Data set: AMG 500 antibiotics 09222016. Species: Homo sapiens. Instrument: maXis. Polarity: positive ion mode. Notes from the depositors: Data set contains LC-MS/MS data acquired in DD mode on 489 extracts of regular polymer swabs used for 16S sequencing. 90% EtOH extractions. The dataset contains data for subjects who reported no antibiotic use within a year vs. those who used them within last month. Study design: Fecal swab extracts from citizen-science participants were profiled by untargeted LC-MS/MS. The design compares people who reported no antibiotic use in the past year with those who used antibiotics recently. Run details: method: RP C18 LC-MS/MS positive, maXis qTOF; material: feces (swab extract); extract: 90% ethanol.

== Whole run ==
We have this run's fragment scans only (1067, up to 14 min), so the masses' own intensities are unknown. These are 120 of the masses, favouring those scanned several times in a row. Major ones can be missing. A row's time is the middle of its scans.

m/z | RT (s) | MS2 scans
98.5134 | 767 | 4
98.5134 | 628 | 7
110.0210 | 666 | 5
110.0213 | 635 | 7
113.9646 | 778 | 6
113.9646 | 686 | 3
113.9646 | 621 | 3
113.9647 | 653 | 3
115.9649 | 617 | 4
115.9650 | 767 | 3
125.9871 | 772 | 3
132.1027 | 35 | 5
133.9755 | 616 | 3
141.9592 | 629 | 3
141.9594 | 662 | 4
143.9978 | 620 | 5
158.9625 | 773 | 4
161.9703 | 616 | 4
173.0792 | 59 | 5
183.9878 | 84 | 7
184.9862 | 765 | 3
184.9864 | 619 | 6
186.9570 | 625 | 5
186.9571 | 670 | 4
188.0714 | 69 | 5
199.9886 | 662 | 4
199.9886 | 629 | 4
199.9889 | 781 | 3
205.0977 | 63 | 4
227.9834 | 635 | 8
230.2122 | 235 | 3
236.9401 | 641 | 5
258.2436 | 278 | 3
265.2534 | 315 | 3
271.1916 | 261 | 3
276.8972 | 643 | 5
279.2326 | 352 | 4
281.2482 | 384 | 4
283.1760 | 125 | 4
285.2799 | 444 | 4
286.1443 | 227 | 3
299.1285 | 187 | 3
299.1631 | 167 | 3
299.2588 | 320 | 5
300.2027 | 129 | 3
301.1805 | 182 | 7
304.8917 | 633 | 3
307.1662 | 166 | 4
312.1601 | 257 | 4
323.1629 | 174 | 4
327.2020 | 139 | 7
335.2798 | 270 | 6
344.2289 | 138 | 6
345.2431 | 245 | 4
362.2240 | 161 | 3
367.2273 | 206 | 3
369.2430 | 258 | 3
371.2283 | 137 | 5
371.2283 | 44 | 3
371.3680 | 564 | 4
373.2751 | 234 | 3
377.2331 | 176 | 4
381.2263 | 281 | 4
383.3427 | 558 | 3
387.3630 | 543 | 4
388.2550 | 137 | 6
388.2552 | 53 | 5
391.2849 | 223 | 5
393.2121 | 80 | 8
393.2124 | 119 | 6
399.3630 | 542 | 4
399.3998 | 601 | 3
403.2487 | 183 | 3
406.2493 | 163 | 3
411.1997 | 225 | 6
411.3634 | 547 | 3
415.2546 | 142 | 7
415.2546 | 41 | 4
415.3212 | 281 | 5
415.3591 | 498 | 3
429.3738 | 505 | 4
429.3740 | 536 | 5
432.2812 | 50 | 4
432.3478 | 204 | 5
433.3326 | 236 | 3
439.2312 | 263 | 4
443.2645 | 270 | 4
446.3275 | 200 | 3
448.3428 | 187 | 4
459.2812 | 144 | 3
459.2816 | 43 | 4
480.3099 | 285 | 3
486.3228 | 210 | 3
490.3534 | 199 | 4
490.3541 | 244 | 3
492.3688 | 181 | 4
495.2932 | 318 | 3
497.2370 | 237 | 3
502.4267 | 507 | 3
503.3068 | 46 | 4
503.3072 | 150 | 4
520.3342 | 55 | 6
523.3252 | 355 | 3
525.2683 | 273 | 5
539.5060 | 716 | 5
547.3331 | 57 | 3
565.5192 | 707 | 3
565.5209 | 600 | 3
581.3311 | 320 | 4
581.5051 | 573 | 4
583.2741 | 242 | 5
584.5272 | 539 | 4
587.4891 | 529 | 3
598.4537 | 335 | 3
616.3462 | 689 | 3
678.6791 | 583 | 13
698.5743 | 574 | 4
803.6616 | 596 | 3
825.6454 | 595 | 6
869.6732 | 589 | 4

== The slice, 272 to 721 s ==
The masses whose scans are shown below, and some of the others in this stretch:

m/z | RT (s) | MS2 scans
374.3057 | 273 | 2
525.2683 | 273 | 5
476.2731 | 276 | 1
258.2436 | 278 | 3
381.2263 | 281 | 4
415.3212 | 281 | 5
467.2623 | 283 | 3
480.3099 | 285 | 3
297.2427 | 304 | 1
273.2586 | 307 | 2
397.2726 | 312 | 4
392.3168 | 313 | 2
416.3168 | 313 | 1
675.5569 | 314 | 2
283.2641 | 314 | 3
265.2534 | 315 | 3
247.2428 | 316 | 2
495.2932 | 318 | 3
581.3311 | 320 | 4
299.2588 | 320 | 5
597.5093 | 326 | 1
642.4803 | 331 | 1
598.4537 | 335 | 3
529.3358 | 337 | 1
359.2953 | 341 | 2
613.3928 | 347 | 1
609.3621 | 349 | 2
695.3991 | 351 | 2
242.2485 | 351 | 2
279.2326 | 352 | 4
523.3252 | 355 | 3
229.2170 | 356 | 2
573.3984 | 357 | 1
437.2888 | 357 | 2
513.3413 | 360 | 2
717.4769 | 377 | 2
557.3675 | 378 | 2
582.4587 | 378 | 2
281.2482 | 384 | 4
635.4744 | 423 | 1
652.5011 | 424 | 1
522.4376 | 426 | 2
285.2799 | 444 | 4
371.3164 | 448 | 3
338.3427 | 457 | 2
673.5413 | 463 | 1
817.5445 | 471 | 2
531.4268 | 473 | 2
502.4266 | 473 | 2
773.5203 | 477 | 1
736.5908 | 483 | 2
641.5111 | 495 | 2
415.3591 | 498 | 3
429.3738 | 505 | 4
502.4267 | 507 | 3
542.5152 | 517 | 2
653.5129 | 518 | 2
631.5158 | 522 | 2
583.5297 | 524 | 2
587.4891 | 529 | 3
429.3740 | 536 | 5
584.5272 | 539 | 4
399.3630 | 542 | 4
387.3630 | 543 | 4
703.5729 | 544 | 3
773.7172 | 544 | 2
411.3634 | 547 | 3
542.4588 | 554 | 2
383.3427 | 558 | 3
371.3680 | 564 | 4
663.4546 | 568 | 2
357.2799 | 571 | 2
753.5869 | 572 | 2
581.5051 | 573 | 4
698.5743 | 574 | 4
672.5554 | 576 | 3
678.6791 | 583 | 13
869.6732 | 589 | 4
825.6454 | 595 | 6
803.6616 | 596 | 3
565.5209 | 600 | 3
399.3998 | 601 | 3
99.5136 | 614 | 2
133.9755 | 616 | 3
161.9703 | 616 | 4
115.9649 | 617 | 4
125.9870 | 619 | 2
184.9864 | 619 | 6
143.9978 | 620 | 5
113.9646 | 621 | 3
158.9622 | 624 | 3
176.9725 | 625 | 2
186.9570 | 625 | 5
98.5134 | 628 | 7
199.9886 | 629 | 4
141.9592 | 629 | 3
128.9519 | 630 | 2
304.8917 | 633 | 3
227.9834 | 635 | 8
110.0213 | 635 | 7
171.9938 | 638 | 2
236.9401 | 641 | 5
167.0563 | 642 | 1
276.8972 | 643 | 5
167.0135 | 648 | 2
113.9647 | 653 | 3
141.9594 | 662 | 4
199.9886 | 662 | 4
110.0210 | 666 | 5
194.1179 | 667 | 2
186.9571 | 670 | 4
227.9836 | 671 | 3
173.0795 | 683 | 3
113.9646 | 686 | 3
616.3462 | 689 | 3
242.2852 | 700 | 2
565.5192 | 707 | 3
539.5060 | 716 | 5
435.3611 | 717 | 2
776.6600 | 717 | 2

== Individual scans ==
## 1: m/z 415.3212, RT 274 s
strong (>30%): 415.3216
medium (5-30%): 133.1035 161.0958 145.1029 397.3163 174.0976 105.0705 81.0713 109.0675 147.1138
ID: Tentative composition C27H43O3+.

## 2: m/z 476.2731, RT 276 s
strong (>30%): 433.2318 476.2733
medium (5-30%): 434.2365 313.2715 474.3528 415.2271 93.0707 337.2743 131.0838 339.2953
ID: Low-mass fragments fit 93.0707 C7H9+. Formula: undetermined. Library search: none.

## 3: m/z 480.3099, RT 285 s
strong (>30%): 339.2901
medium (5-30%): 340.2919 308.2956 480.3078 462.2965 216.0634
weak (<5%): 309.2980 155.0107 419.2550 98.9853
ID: Lipid: LPE 18:1 (C23H46NO7P, [M+H]+).
Peak assignments:
- m/z 216.0634 C5H15NO6P+
- m/z 308.2956 C20H38NO+
- m/z 339.2901 C21H39O3+
- m/z 480.3078 precursor

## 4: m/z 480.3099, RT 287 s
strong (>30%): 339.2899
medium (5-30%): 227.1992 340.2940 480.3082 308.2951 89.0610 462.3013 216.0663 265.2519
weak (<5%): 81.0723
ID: Lipid: LPE 18:1 (C23H46NO7P, [M+H]+).
Peak assignments:
- m/z 89.0610 C4H9O2+
- m/z 308.2951 C20H38NO+
- m/z 339.2899 C21H39O3+
- m/z 462.3013 C23H45NO6P+ (loss of H2O)
- m/z 480.3082 precursor

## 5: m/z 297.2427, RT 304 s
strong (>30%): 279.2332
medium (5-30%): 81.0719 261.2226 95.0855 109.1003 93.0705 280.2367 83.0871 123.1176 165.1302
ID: Composition C18H33O3+; not identified further. Confidence 1.00.
Peak assignments:
- m/z 93.0705 C7H9+
- m/z 95.0855 C7H11+
- m/z 123.1176 C9H15+
- m/z 261.2226 C18H29O+ (loss of 2 H2O)
- m/z 279.2332 C18H31O2+ (loss of H2O)

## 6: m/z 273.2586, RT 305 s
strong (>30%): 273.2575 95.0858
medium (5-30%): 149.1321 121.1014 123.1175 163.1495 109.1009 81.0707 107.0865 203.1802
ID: Composition C20H33+; not identified further. Confidence 1.00.
Peak assignments:
- m/z 81.0707 C6H9+
- m/z 95.0858 C7H11+
- m/z 107.0865 C8H11+
- m/z 109.1009 C8H13+
- m/z 121.1014 C9H13+
- m/z 123.1175 C9H15+
- m/z 163.1495 C12H19+
- m/z 203.1802 C15H23+ (loss of C5H10)
- m/z 273.2575 precursor

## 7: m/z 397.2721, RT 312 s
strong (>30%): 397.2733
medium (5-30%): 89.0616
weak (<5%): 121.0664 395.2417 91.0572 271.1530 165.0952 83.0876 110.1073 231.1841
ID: Composition C24H38NaO3+; not identified further. Another ion of the same compound would help confirm this.

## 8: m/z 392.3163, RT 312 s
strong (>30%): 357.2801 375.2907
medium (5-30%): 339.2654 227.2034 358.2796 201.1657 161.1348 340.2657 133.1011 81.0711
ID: Composition C24H42NO3+; not identified further. Confidence 1.00. Likely class: Steroids and steroid derivatives.
Peak assignments:
- m/z 81.0711 C6H9+
- m/z 133.1011 C10H13+
- m/z 201.1657 C15H21+
- m/z 340.2657 C23H34NO+
- m/z 357.2801 C24H37O2+ (loss of H2O + NH3)
- m/z 375.2907 C24H39O3+ (loss of NH3)

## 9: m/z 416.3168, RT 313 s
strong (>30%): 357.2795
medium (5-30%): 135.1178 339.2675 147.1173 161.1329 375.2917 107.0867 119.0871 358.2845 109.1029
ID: Composition C26H42NO3+; not identified further. Confidence 0.96. Likely class: Steroids and steroid derivatives.
Peak assignments:
- m/z 107.0867 C8H11+
- m/z 119.0871 C9H11+
- m/z 135.1178 C10H15+
- m/z 147.1173 C11H15+
- m/z 161.1329 C12H17+
- m/z 357.2795 C24H37O2+ (loss of C2H5NO)
- m/z 375.2917 C24H39O3+ (loss of C2H3N)

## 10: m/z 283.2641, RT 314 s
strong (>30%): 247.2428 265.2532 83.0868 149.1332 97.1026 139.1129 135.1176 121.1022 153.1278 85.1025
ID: Composition C18H35O2+; not identified further. Confidence 1.00.
Peak assignments:
- m/z 83.0868 C6H11+
- m/z 85.1025 C6H13+
- m/z 97.1026 C7H13+
- m/z 121.1022 C9H13+
- m/z 135.1176 C10H15+
- m/z 139.1129 C9H15O+
- m/z 149.1332 C11H17+
- m/z 153.1278 C10H17O+
- m/z 247.2428 C18H31+ (loss of 2 H2O)
- m/z 265.2532 C18H33O+ (loss of H2O)

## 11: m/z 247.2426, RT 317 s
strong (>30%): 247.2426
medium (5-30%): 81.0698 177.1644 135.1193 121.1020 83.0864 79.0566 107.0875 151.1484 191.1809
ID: Composition C18H31+; not identified further. Confidence 0.99.
Peak assignments:
- m/z 81.0698 C6H9+
- m/z 83.0864 C6H11+
- m/z 121.1020 C9H13+
- m/z 151.1484 C11H19+ (loss of C7H12)
- m/z 177.1644 C13H21+ (loss of C5H10)
- m/z 191.1809 C14H23+ (loss of C4H8)
- m/z 247.2426 precursor

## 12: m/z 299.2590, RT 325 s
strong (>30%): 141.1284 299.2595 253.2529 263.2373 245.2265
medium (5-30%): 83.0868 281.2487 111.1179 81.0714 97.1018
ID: Composition C18H35O3+; not identified further. Confidence 1.00.
Peak assignments:
- m/z 83.0868 C6H11+
- m/z 97.1018 C7H13+
- m/z 111.1179 C8H15+
- m/z 141.1284 C9H17O+
- m/z 245.2265 C18H29+ (loss of 3 H2O)
- m/z 253.2529 C17H33O+ (loss of CH2O2)
- m/z 263.2373 C18H31O+ (loss of 2 H2O)
- m/z 281.2487 C18H33O2+ (loss of H2O)
- m/z 299.2595 precursor

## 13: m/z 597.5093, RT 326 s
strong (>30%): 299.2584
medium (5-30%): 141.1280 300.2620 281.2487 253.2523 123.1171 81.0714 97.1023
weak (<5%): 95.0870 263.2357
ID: Composition C36H69O6+; not identified further. Confidence 1.00.
Peak assignments:
- m/z 95.0870 C7H11+
- m/z 97.1023 C7H13+
- m/z 123.1171 C9H15+
- m/z 141.1280 C9H17O+
- m/z 281.2487 C18H33O2+
- m/z 299.2584 C18H35O3+

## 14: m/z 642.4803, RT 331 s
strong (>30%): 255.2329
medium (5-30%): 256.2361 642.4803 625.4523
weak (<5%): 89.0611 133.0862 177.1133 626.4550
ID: Likely CCCCCCCCCCCCCC(=O)OCCOCCOCCOCCOCCOCCOCCOCCOCCO or a close isomer (C32H64O11, [M+NH4]+). Confidence 0.73. Likely class: Fatty Acyls.
Peak assignments:
- m/z 89.0611 C4H9O2+
- m/z 133.0862 C6H13O3+
- m/z 255.2329 C16H31O2+
- m/z 625.4523 C32H65O11+ (loss of NH3)
- m/z 642.4803 precursor

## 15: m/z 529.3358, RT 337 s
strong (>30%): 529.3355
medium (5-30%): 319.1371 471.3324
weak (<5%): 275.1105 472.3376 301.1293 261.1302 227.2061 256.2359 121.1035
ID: C26H50NaO9+; most likely C26H50O9 as [M+Na]+. No structure assigned. Confidence 0.99.
Chance of each structure for C26H50O9 [M+Na]+:
- CCCCCCCCCCCCCC(=O)OCCOCCOCCOCCOCCOCC(=O)O (in silico): 0.21
- not listed: 0.79
Peak assignments:
- m/z 275.1105 C10H20NaO7+
- m/z 319.1371 C12H24NaO8+
- m/z 529.3355 precursor

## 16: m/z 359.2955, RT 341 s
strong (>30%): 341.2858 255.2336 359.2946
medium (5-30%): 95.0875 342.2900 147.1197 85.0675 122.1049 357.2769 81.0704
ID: Composition C24H39O2+; not identified further. Confidence 0.99.
Peak assignments:
- m/z 81.0704 C6H9+
- m/z 255.2336 C16H31O2+
- m/z 341.2858 C24H37O+ (loss of H2O)
- m/z 359.2946 precursor

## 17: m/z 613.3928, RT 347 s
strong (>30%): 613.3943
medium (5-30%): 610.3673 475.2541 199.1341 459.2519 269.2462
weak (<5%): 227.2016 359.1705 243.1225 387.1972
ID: Formula: undetermined. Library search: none.

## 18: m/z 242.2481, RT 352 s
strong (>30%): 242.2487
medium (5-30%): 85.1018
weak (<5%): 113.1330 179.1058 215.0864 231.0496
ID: Composition C15H32NO+; not identified further. Confidence 0.98.
Peak assignments:
- m/z 85.1018 C6H13+
- m/z 113.1330 C8H17+
- m/z 242.2487 precursor

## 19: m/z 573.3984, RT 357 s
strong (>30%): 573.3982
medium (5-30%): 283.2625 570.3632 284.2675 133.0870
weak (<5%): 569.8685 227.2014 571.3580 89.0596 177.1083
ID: Low-mass fragments fit 133.0870 C6H13O3+, 89.0596 C4H9O2+. Often a marker: 133.0870 (polyethylene glycol unit), 89.0596 (polyethylene glycol unit); isomers are possible. Formula: undetermined. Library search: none.

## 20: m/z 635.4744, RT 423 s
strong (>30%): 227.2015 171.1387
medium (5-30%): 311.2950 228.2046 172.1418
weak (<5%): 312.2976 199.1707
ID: Tentatively CCCCCCCCCCCC(=O)OCCOCCOCCOCCOCCOCCOCCOC(=O)CCCCCCC or a related isomer (C34H66O10, [M+H]+). Confidence 0.69.
Peak assignments:
- m/z 171.1387 C10H19O2+
- m/z 227.2015 C14H27O2+
- m/z 311.2950 C20H39O2+

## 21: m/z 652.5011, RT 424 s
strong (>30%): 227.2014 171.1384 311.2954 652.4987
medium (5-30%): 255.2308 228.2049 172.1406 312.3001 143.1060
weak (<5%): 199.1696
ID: Comes out with scan 20, and the two masses fit one molecule, C34H66O10, as [M+H]+ there and [M+NH4]+ here. Tentatively CCCCCCCCCCCC(=O)OCCOCCOCCOCCOCCOCCOCCOC(=O)CCCCCCC or a related isomer (C34H66O10, [M+NH4]+). Confidence 0.65.
Peak assignments:
- m/z 171.1384 C10H19O2+
- m/z 227.2014 C14H27O2+
- m/z 311.2954 C20H39O2+
- m/z 652.4987 precursor

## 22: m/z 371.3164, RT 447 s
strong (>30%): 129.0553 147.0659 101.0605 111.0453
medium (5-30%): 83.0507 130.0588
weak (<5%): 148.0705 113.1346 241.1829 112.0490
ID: [M+H]+ of C22H42O4. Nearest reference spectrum Di(2-ethylhexyl) adipate, CCCCC(CC)COC(=O)CCCCC(=O)OCC(CC)CCCC; the fit is partial, so an isomer is as likely.
Peak assignments:
- m/z 101.0605 C5H9O2+
- m/z 111.0453 C6H7O2+
- m/z 129.0553 C6H9O3+
- m/z 147.0659 C6H11O4+

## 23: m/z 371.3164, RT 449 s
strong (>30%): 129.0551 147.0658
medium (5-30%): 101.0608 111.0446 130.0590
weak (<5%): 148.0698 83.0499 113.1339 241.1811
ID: Level 2: Di(2-ethylhexyl) adipate | C22H42O4 | [M+H]+ | C(OC(=O)CCCCC(=O)OCC(CC)CCCC)C(CC)CCCC.
Peak assignments:
- m/z 101.0608 C5H9O2+
- m/z 111.0446 C6H7O2+
- m/z 129.0551 C6H9O3+
- m/z 147.0658 C6H11O4+
- m/z 241.1811 C14H25O3+ (*C(=O)CCCCC(=O)OCC(CC)CCCC)

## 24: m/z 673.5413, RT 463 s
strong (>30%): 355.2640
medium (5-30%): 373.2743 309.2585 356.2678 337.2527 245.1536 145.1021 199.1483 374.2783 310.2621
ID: C42H73O6+; most likely C42H72O6 as [M+H]+. No structure assigned. Confidence 0.94. Likely class: Steroids and steroid derivatives.
Chance of each structure for C42H72O6 [M+H]+:
- CCCCCCC(O)CCCCCCCCCCC(=O)OC1CCC2(C)C(CCC3C2CC(=O)C2(C)C(C(C)CCC(=O)O)CCC32)C1 (in silico): 0.09
- CCCCCCCCC=CCCCCCCCC(=O)OC1CCC2(C)C(C1)CC(O)C1C2CC(O)C2(C)C(C(C)CCC(=O)O)CCC12: 0.07
- not listed: 0.84
Peak assignments:
- m/z 145.1021 C11H13+
- m/z 199.1483 C15H19+
- m/z 245.1536 C16H21O2+
- m/z 309.2585 C23H33+
- m/z 337.2527 C24H33O+
- m/z 355.2640 C24H35O2+
- m/z 373.2743 C24H37O3+

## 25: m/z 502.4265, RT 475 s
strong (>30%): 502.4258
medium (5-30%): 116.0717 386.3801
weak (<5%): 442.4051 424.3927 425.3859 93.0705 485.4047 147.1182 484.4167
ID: Composition C32H56NO3+; not identified further. Confidence 0.97.
Chance of each structure for C32H55NO3 [M+H]+:
- CC(C)CCCC(C)C1CCC2C3CC(NC(=O)C(C)(CO)CO)C45CC4CCC5(C)C3CCC12C: 0.07
- CC(C)CCCC(C)C1CCC2C3CC=C4CC(NC(=O)C(C)(CO)CO)CCC4(C)C3CCC12C: 0.03
- not listed: 0.90
Peak assignments:
- m/z 93.0705 C7H9+
- m/z 116.0717 C5H10NO2+
- m/z 147.1182 C11H15+
- m/z 386.3801 C27H48N+
- m/z 442.4051 C30H52NO+ (loss of C2H4O2)
- m/z 484.4167 C32H54NO2+ (loss of H2O)
- m/z 502.4258 precursor

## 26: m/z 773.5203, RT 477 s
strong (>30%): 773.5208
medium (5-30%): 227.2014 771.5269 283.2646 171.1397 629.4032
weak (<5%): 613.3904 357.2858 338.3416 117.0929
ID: Low-mass fragments fit 171.1397 C10H19O2+. Formula: undetermined. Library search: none.

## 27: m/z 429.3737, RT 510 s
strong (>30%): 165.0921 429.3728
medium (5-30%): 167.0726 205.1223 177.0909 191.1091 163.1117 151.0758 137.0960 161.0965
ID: Composition C29H49O2+; not identified further. Confidence 0.99.
Peak assignments:
- m/z 137.0960 C9H13O+
- m/z 151.0758 C9H11O2+
- m/z 161.0965 C11H13O+
- m/z 163.1117 C11H15O+
- m/z 165.0921 C10H13O2+
- m/z 205.1223 C13H17O2+
- m/z 429.3728 precursor

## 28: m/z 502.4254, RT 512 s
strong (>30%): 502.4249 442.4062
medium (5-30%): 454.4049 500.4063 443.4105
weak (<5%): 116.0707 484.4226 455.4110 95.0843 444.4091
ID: Tentative composition C32H56NO3+. Confidence 0.80.
Peak assignments:
- m/z 116.0707 C5H10NO2+
- m/z 442.4062 C30H52NO+ (loss of C2H4O2)
- m/z 454.4049 C31H52NO+ (loss of CH4O2)
- m/z 502.4249 precursor

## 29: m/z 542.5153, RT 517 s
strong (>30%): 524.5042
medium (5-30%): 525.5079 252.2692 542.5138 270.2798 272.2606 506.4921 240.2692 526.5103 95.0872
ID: C33H68NO4+; most likely C33H67NO4 as [M+H]+. No structure assigned. Confidence 1.00.
Peak assignments:
- m/z 240.2692 C16H34N+
- m/z 252.2692 C17H34N+
- m/z 270.2798 C17H36NO+
- m/z 272.2606 C16H34NO2+
- m/z 524.5042 C33H66NO3+ (loss of H2O)
- m/z 542.5138 precursor

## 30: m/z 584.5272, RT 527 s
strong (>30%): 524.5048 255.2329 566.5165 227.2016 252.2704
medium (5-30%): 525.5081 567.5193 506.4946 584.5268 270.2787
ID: C35H70NO5+; most likely C35H69NO5 as [M+H]+. No structure assigned. Confidence 0.93.
Peak assignments:
- m/z 227.2016 C14H27O2+
- m/z 252.2704 C17H34N+
- m/z 255.2329 C16H31O2+
- m/z 506.4946 C33H64NO2+ (loss of C2H6O3)
- m/z 524.5048 C33H66NO3+ (loss of C2H4O2)
- m/z 566.5165 C35H68NO4+ (loss of H2O)
- m/z 584.5268 precursor

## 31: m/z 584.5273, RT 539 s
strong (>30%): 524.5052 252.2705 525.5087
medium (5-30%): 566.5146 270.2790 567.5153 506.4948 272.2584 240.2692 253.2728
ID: C35H70NO5+; most likely C35H69NO5 as [M+H]+. No structure assigned. Confidence 0.99.
Peak assignments:
- m/z 240.2692 C16H34N+
- m/z 252.2705 C17H34N+
- m/z 272.2584 C16H34NO2+
- m/z 506.4948 C33H64NO2+ (loss of C2H6O3)
- m/z 524.5052 C33H66NO3+ (loss of C2H4O2)
- m/z 566.5146 C35H68NO4+ (loss of H2O)

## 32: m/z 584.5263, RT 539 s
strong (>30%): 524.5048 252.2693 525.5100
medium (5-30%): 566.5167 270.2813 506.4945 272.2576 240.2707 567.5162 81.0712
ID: C35H70NO5+; most likely C35H69NO5 as [M+H]+. No structure assigned. Confidence 0.99.
Peak assignments:
- m/z 81.0712 C6H9+
- m/z 240.2707 C16H34N+
- m/z 252.2693 C17H34N+
- m/z 270.2813 C17H36NO+
- m/z 506.4945 C33H64NO2+ (loss of C2H6O3)
- m/z 524.5048 C33H66NO3+ (loss of C2H4O2)
- m/z 566.5167 C35H68NO4+ (loss of H2O)

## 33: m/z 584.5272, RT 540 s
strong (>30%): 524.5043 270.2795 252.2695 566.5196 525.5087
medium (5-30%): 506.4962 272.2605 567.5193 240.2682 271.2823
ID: C35H70NO5+; most likely C35H69NO5 as [M+H]+. No structure assigned. Confidence 0.98.
Peak assignments:
- m/z 252.2695 C17H34N+
- m/z 270.2795 C17H36NO+
- m/z 272.2605 C16H34NO2+
- m/z 506.4962 C33H64NO2+ (loss of C2H6O3)
- m/z 524.5043 C33H66NO3+ (loss of C2H4O2)
- m/z 566.5196 C35H68NO4+ (loss of H2O)

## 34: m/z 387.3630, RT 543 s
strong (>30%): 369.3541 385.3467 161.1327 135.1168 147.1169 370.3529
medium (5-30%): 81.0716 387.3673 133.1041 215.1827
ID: Composition C27H47O+; not identified further. Confidence 1.00.
Peak assignments:
- m/z 135.1168 C10H15+
- m/z 147.1169 C11H15+
- m/z 161.1327 C12H17+
- m/z 369.3541 C27H45+ (loss of H2O)
- m/z 387.3673 precursor

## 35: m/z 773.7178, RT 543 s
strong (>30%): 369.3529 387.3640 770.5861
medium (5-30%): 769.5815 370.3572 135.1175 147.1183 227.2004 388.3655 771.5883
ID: Composition C54H93O2+; not identified further. Confidence 0.96.
Peak assignments:
- m/z 135.1175 C10H15+
- m/z 147.1183 C11H15+
- m/z 369.3529 C27H45+
- m/z 387.3640 C27H47O+

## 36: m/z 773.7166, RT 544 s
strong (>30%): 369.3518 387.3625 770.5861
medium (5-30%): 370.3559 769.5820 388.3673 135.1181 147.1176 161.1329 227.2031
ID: Composition C54H93O2+; not identified further. Confidence 0.96.
Peak assignments:
- m/z 135.1181 C10H15+
- m/z 147.1176 C11H15+
- m/z 161.1329 C12H17+
- m/z 369.3518 C27H45+
- m/z 387.3625 C27H47O+

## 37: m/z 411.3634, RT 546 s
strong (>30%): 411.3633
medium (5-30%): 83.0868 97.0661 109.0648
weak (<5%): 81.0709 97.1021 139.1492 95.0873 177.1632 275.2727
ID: C29H47O+; most likely C29H46O as [M+H]+. No structure assigned. Confidence 0.95.
Chance of each structure for C29H46O [M+H]+:
- Stigmasta-4,22-dien-3-one, CCC(C=CC(C)C1CCC2C3CCC4=CC(=O)CCC4(C)C3CCC12C)C(C)C: 0.49
- C=C(C)C(C)(C)CCC(C)C1CCC2C3CCC4=CC(=O)CCC4(C)C3CCC12C: 0.04
- CCC(=CCC(C)C)C(C)C1CCC2C3CCC4=CC(=O)CCC4(C)C3CCC12C: 0.04
- not listed: 0.43
Peak assignments:
- m/z 81.0709 C6H9+
- m/z 83.0868 C6H11+
- m/z 97.0661 C6H9O+
- m/z 97.1021 C7H13+
- m/z 109.0648 C7H9O+
- m/z 139.1492 C10H19+
- m/z 411.3633 precursor

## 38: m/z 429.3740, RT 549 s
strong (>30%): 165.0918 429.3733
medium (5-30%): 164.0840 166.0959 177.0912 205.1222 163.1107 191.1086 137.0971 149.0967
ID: Composition C29H49O2+; not identified further. Confidence 0.98.
Chance of each structure for C29H48O2 [M+H]+:
- Cc1c(C)c2c(c(C)c1O)CCC(C)(C=CCC(C)CCCC(C)CCCC(C)C)O2: 0.26
- not listed: 0.74
Peak assignments:
- m/z 137.0971 C9H13O+
- m/z 149.0967 C10H13O+
- m/z 164.0840 C10H12O2+•
- m/z 165.0918 C10H13O2+
- m/z 177.0912 C11H13O2+
- m/z 191.1086 C12H15O2+
- m/z 429.3733 precursor

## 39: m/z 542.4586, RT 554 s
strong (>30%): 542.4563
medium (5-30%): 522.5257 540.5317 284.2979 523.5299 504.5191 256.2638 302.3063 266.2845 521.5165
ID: Formula: undetermined. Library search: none.

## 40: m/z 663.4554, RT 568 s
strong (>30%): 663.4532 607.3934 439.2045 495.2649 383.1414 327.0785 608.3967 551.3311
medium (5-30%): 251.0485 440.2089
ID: [M+H]+, C42H63O4P, CC(C)(C)c1ccc(OP(=O)(Oc2ccc(C(C)(C)C)cc2C(C)(C)C)Oc2ccc(C(C)(C)C)cc2C(C)(C)C)c(C(C)(C)C)c1, Tris(2,4-di-tert-butylphenyl)phosphate [level 2].
Peak assignments:
- m/z 327.0785 C18H16O4P+
- m/z 383.1414 C22H24O4P+
- m/z 439.2045 C26H32O4P+
- m/z 551.3311 C34H48O4P+
- m/z 607.3934 C38H56O4P+ (loss of C4H8)
- m/z 663.4532 precursor

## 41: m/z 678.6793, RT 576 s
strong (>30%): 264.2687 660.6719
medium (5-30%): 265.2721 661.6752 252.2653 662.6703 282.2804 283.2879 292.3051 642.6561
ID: Fragments are those of a ceramide. Mass fits Cer 18:1;O2/26:0, C44H87NO3, as [M+H]+.
Peak assignments:
- m/z 264.2687 C18H34N+
- m/z 282.2804 C18H36NO+
- m/z 642.6561 C44H84NO+ (loss of 2 H2O)
- m/z 660.6719 C44H86NO2+ (loss of H2O)

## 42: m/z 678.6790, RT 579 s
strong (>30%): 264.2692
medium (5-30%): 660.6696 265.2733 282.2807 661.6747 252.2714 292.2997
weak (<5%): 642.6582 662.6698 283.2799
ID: Level 3: Cer 18:1;O2/26:0 | C44H87NO3 | [M+H]+.
Peak assignments:
- m/z 264.2692 C18H34N+
- m/z 282.2807 C18H36NO+
- m/z 642.6582 C44H84NO+ (loss of 2 H2O)
- m/z 660.6696 C44H86NO2+ (loss of H2O)

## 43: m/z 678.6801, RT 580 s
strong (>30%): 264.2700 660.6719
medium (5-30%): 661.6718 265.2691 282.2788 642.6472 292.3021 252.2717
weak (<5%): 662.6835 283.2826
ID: Level 3: Cer 18:1;O2/26:0 | C44H87NO3 | [M+H]+.
Peak assignments:
- m/z 264.2700 C18H34N+
- m/z 292.3021 C20H38N+
- m/z 660.6719 C44H86NO2+ (loss of H2O)

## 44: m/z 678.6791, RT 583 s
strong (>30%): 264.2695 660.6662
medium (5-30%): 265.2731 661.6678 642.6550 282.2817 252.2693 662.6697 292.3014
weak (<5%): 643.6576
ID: Level 3: Cer 18:1;O2/26:0 | C44H87NO3 | [M+H]+.
Peak assignments:
- m/z 252.2693 C17H34N+
- m/z 264.2695 C18H34N+
- m/z 282.2817 C18H36NO+
- m/z 292.3014 C20H38N+
- m/z 642.6550 C44H84NO+ (loss of 2 H2O)
- m/z 660.6662 C44H86NO2+ (loss of H2O)

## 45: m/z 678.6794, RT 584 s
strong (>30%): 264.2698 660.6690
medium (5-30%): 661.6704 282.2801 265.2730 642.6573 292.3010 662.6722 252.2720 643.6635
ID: Cer 18:1;O2/26:0, C44H87NO3, [M+H]+; ceramide by its class-specific fragments. Double-bond positions are not determined.
Peak assignments:
- m/z 264.2698 C18H34N+
- m/z 282.2801 C18H36NO+
- m/z 292.3010 C20H38N+
- m/z 642.6573 C44H84NO+ (loss of 2 H2O)
- m/z 660.6690 C44H86NO2+ (loss of H2O)

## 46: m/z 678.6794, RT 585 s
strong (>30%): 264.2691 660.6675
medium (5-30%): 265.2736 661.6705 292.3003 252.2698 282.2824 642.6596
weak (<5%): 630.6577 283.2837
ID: [M+H]+ of Cer 18:1;O2/26:0, C44H87NO3 (rule-based lipid annotation). Double-bond positions are not determined.
Peak assignments:
- m/z 252.2698 C17H34N+
- m/z 264.2691 C18H34N+
- m/z 292.3003 C20H38N+
- m/z 630.6577 C43H84NO+ (loss of CH4O2)
- m/z 642.6596 C44H84NO+ (loss of 2 H2O)
- m/z 660.6675 C44H86NO2+ (loss of H2O)

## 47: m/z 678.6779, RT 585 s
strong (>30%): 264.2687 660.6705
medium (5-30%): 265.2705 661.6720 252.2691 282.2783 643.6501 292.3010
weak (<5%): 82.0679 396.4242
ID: Lipid: Cer 18:1;O2/26:0 (C44H87NO3, [M+H]+). Double-bond positions are not determined.
Peak assignments:
- m/z 252.2691 C17H34N+
- m/z 264.2687 C18H34N+
- m/z 292.3010 C20H38N+
- m/z 660.6705 C44H86NO2+ (loss of H2O)

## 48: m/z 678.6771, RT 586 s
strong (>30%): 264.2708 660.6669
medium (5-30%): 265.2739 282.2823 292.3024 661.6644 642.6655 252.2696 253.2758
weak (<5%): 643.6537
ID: The fragments point to ceramide: Cer 18:1;O2/26:0, C44H87NO3, [M+H]+.
Peak assignments:
- m/z 252.2696 C17H34N+
- m/z 264.2708 C18H34N+
- m/z 292.3024 C20H38N+
- m/z 660.6669 C44H86NO2+ (loss of H2O)

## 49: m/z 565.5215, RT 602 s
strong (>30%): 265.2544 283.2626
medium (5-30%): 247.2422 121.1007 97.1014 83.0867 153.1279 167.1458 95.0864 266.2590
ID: Composition C36H69O4+; not identified further. Confidence 1.00.
Peak assignments:
- m/z 83.0867 C6H11+
- m/z 95.0864 C7H11+
- m/z 97.1014 C7H13+
- m/z 153.1279 C10H17O+
- m/z 247.2422 C18H31+
- m/z 265.2544 C18H33O+

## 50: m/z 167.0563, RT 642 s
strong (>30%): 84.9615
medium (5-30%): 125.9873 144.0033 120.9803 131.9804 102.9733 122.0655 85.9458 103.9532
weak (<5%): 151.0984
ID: Tentative composition C6H7N4O2+. Some main peaks are unassigned, so the spectrum may be mixed.

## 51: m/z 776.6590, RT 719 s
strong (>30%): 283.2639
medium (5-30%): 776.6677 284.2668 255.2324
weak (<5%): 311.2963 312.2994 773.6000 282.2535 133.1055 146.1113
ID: Tentative composition C44H90NO9+. Confidence 0.66.
Peak assignments:
- m/z 255.2324 C16H31O2+
- m/z 283.2639 C18H35O2+
- m/z 311.2963 C20H39O2+
- m/z 776.6677 precursor

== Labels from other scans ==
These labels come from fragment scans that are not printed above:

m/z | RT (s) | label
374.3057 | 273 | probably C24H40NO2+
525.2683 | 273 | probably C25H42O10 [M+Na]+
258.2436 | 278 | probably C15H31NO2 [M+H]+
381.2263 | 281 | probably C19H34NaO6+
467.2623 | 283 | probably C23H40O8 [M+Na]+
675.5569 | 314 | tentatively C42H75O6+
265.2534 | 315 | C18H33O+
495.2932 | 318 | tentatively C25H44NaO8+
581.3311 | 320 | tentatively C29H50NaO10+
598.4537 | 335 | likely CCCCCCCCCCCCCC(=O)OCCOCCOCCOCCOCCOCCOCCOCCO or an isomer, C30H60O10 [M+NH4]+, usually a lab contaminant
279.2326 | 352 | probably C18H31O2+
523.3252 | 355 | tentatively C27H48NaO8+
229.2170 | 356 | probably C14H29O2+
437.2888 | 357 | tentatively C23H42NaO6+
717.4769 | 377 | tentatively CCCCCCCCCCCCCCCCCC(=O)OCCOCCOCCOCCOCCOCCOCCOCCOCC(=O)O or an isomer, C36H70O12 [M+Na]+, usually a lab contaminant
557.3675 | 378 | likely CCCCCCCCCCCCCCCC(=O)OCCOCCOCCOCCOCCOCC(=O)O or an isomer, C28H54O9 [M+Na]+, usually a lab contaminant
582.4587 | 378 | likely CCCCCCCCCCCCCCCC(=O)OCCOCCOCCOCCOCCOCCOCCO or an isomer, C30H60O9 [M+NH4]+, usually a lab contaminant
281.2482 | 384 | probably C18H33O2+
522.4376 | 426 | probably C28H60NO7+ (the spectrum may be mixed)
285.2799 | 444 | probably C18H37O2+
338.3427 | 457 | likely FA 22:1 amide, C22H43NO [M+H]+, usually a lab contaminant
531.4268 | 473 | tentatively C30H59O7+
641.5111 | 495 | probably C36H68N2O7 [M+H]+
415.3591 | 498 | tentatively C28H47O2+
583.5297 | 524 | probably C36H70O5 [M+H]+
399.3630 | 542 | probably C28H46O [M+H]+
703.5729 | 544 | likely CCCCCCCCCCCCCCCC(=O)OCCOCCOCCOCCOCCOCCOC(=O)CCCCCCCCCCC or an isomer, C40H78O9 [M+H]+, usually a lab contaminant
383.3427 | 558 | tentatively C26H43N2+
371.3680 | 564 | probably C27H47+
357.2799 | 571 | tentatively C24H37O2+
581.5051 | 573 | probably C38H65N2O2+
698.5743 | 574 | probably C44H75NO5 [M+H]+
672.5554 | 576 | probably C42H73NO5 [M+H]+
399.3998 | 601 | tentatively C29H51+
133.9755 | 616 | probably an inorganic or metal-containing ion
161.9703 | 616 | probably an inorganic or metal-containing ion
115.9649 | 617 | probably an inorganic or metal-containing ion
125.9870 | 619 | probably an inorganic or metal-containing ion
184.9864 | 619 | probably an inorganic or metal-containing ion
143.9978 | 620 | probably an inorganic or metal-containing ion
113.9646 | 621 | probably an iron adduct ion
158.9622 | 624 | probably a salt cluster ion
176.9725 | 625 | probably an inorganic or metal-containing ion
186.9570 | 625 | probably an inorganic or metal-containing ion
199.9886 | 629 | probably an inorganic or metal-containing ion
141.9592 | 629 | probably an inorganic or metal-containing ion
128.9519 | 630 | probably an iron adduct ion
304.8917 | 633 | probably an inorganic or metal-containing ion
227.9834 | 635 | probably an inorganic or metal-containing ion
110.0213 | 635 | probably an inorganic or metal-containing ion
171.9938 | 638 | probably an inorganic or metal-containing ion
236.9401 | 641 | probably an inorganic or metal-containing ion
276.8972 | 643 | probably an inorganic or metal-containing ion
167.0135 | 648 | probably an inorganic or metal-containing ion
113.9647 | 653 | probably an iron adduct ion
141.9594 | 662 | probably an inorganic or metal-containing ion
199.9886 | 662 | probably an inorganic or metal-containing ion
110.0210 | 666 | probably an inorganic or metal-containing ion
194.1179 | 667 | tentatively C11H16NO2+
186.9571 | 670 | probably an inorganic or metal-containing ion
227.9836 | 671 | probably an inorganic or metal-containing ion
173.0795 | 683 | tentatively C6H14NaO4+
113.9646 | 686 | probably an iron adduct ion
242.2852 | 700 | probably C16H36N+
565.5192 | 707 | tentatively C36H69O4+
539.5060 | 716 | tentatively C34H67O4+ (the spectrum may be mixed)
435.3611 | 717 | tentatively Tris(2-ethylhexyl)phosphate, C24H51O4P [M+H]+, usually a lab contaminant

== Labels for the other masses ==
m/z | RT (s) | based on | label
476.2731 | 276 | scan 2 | unlabelled
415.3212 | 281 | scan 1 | tentatively C27H43O3+
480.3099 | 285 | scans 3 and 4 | LPE 18:1, C23H46NO7P [M+H]+
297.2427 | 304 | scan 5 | C18H33O3+
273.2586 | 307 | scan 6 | C20H33+
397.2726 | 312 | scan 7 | probably C24H38NaO3+
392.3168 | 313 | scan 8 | C24H42NO3+
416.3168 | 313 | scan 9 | C26H42NO3+
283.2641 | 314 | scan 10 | C18H35O2+
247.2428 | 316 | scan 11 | C18H31+
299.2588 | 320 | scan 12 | C18H35O3+
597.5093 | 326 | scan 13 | C36H69O6+
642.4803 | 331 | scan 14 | likely CCCCCCCCCCCCCC(=O)OCCOCCOCCOCCOCCOCCOCCOCCOCCO or an isomer, C32H64O11 [M+NH4]+, usually a lab contaminant
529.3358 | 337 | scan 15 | probably C26H50O9 [M+Na]+
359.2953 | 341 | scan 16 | C24H39O2+
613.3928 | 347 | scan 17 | unlabelled
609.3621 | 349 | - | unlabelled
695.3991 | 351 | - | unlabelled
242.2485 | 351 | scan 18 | C15H32NO+
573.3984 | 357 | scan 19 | unlabelled
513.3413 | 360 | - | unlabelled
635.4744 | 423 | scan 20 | tentatively CCCCCCCCCCCC(=O)OCCOCCOCCOCCOCCOCCOCCOC(=O)CCCCCCC or an isomer, C34H66O10 [M+H]+, usually a lab contaminant
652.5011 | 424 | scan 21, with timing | probably [M+NH4]+ of the molecule that gives 635.4744 (C34H66O10), usually a lab contaminant
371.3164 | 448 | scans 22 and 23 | putatively Di(2-ethylhexyl) adipate, C22H42O4 [M+H]+, usually a lab contaminant
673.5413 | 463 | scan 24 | probably C42H72O6 [M+H]+
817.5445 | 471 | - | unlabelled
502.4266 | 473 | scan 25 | C32H56NO3+
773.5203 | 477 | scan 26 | unlabelled
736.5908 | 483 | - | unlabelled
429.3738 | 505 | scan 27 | C29H49O2+
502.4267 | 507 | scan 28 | tentatively C32H56NO3+
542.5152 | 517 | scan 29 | probably C33H67NO4 [M+H]+
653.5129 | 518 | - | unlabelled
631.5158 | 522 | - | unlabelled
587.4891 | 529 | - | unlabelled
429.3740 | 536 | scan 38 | C29H49O2+
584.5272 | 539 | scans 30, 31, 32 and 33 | probably C35H69NO5 [M+H]+
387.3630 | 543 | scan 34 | C27H47O+
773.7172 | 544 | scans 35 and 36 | C54H93O2+
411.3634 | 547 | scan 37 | probably C29H46O [M+H]+
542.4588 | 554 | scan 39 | unlabelled
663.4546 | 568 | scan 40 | putatively Tris(2,4-di-tert-butylphenyl)phosphate, C42H63O4P [M+H]+, usually a lab contaminant
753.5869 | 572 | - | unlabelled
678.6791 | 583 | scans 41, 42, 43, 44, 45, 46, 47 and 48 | Cer 18:1;O2/26:0, C44H87NO3 [M+H]+
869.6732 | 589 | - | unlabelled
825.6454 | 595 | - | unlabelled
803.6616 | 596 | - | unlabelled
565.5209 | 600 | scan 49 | C36H69O4+
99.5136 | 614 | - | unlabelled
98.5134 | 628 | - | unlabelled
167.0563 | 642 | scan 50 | tentatively C6H7N4O2+ (the spectrum may be mixed)
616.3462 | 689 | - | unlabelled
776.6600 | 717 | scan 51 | tentatively C44H90NO9+

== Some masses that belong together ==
- At 423 s, 2 masses probably come from one molecule, tentatively CCCCCCCCCCCC(=O)OCCOCCOCCOCCOCCOCCOCCOC(=O)CCCCCCC or an isomer (C34H66O10), usually a lab contaminant: 635.4744 [M+H]+ and 652.5011 [M+NH4]+.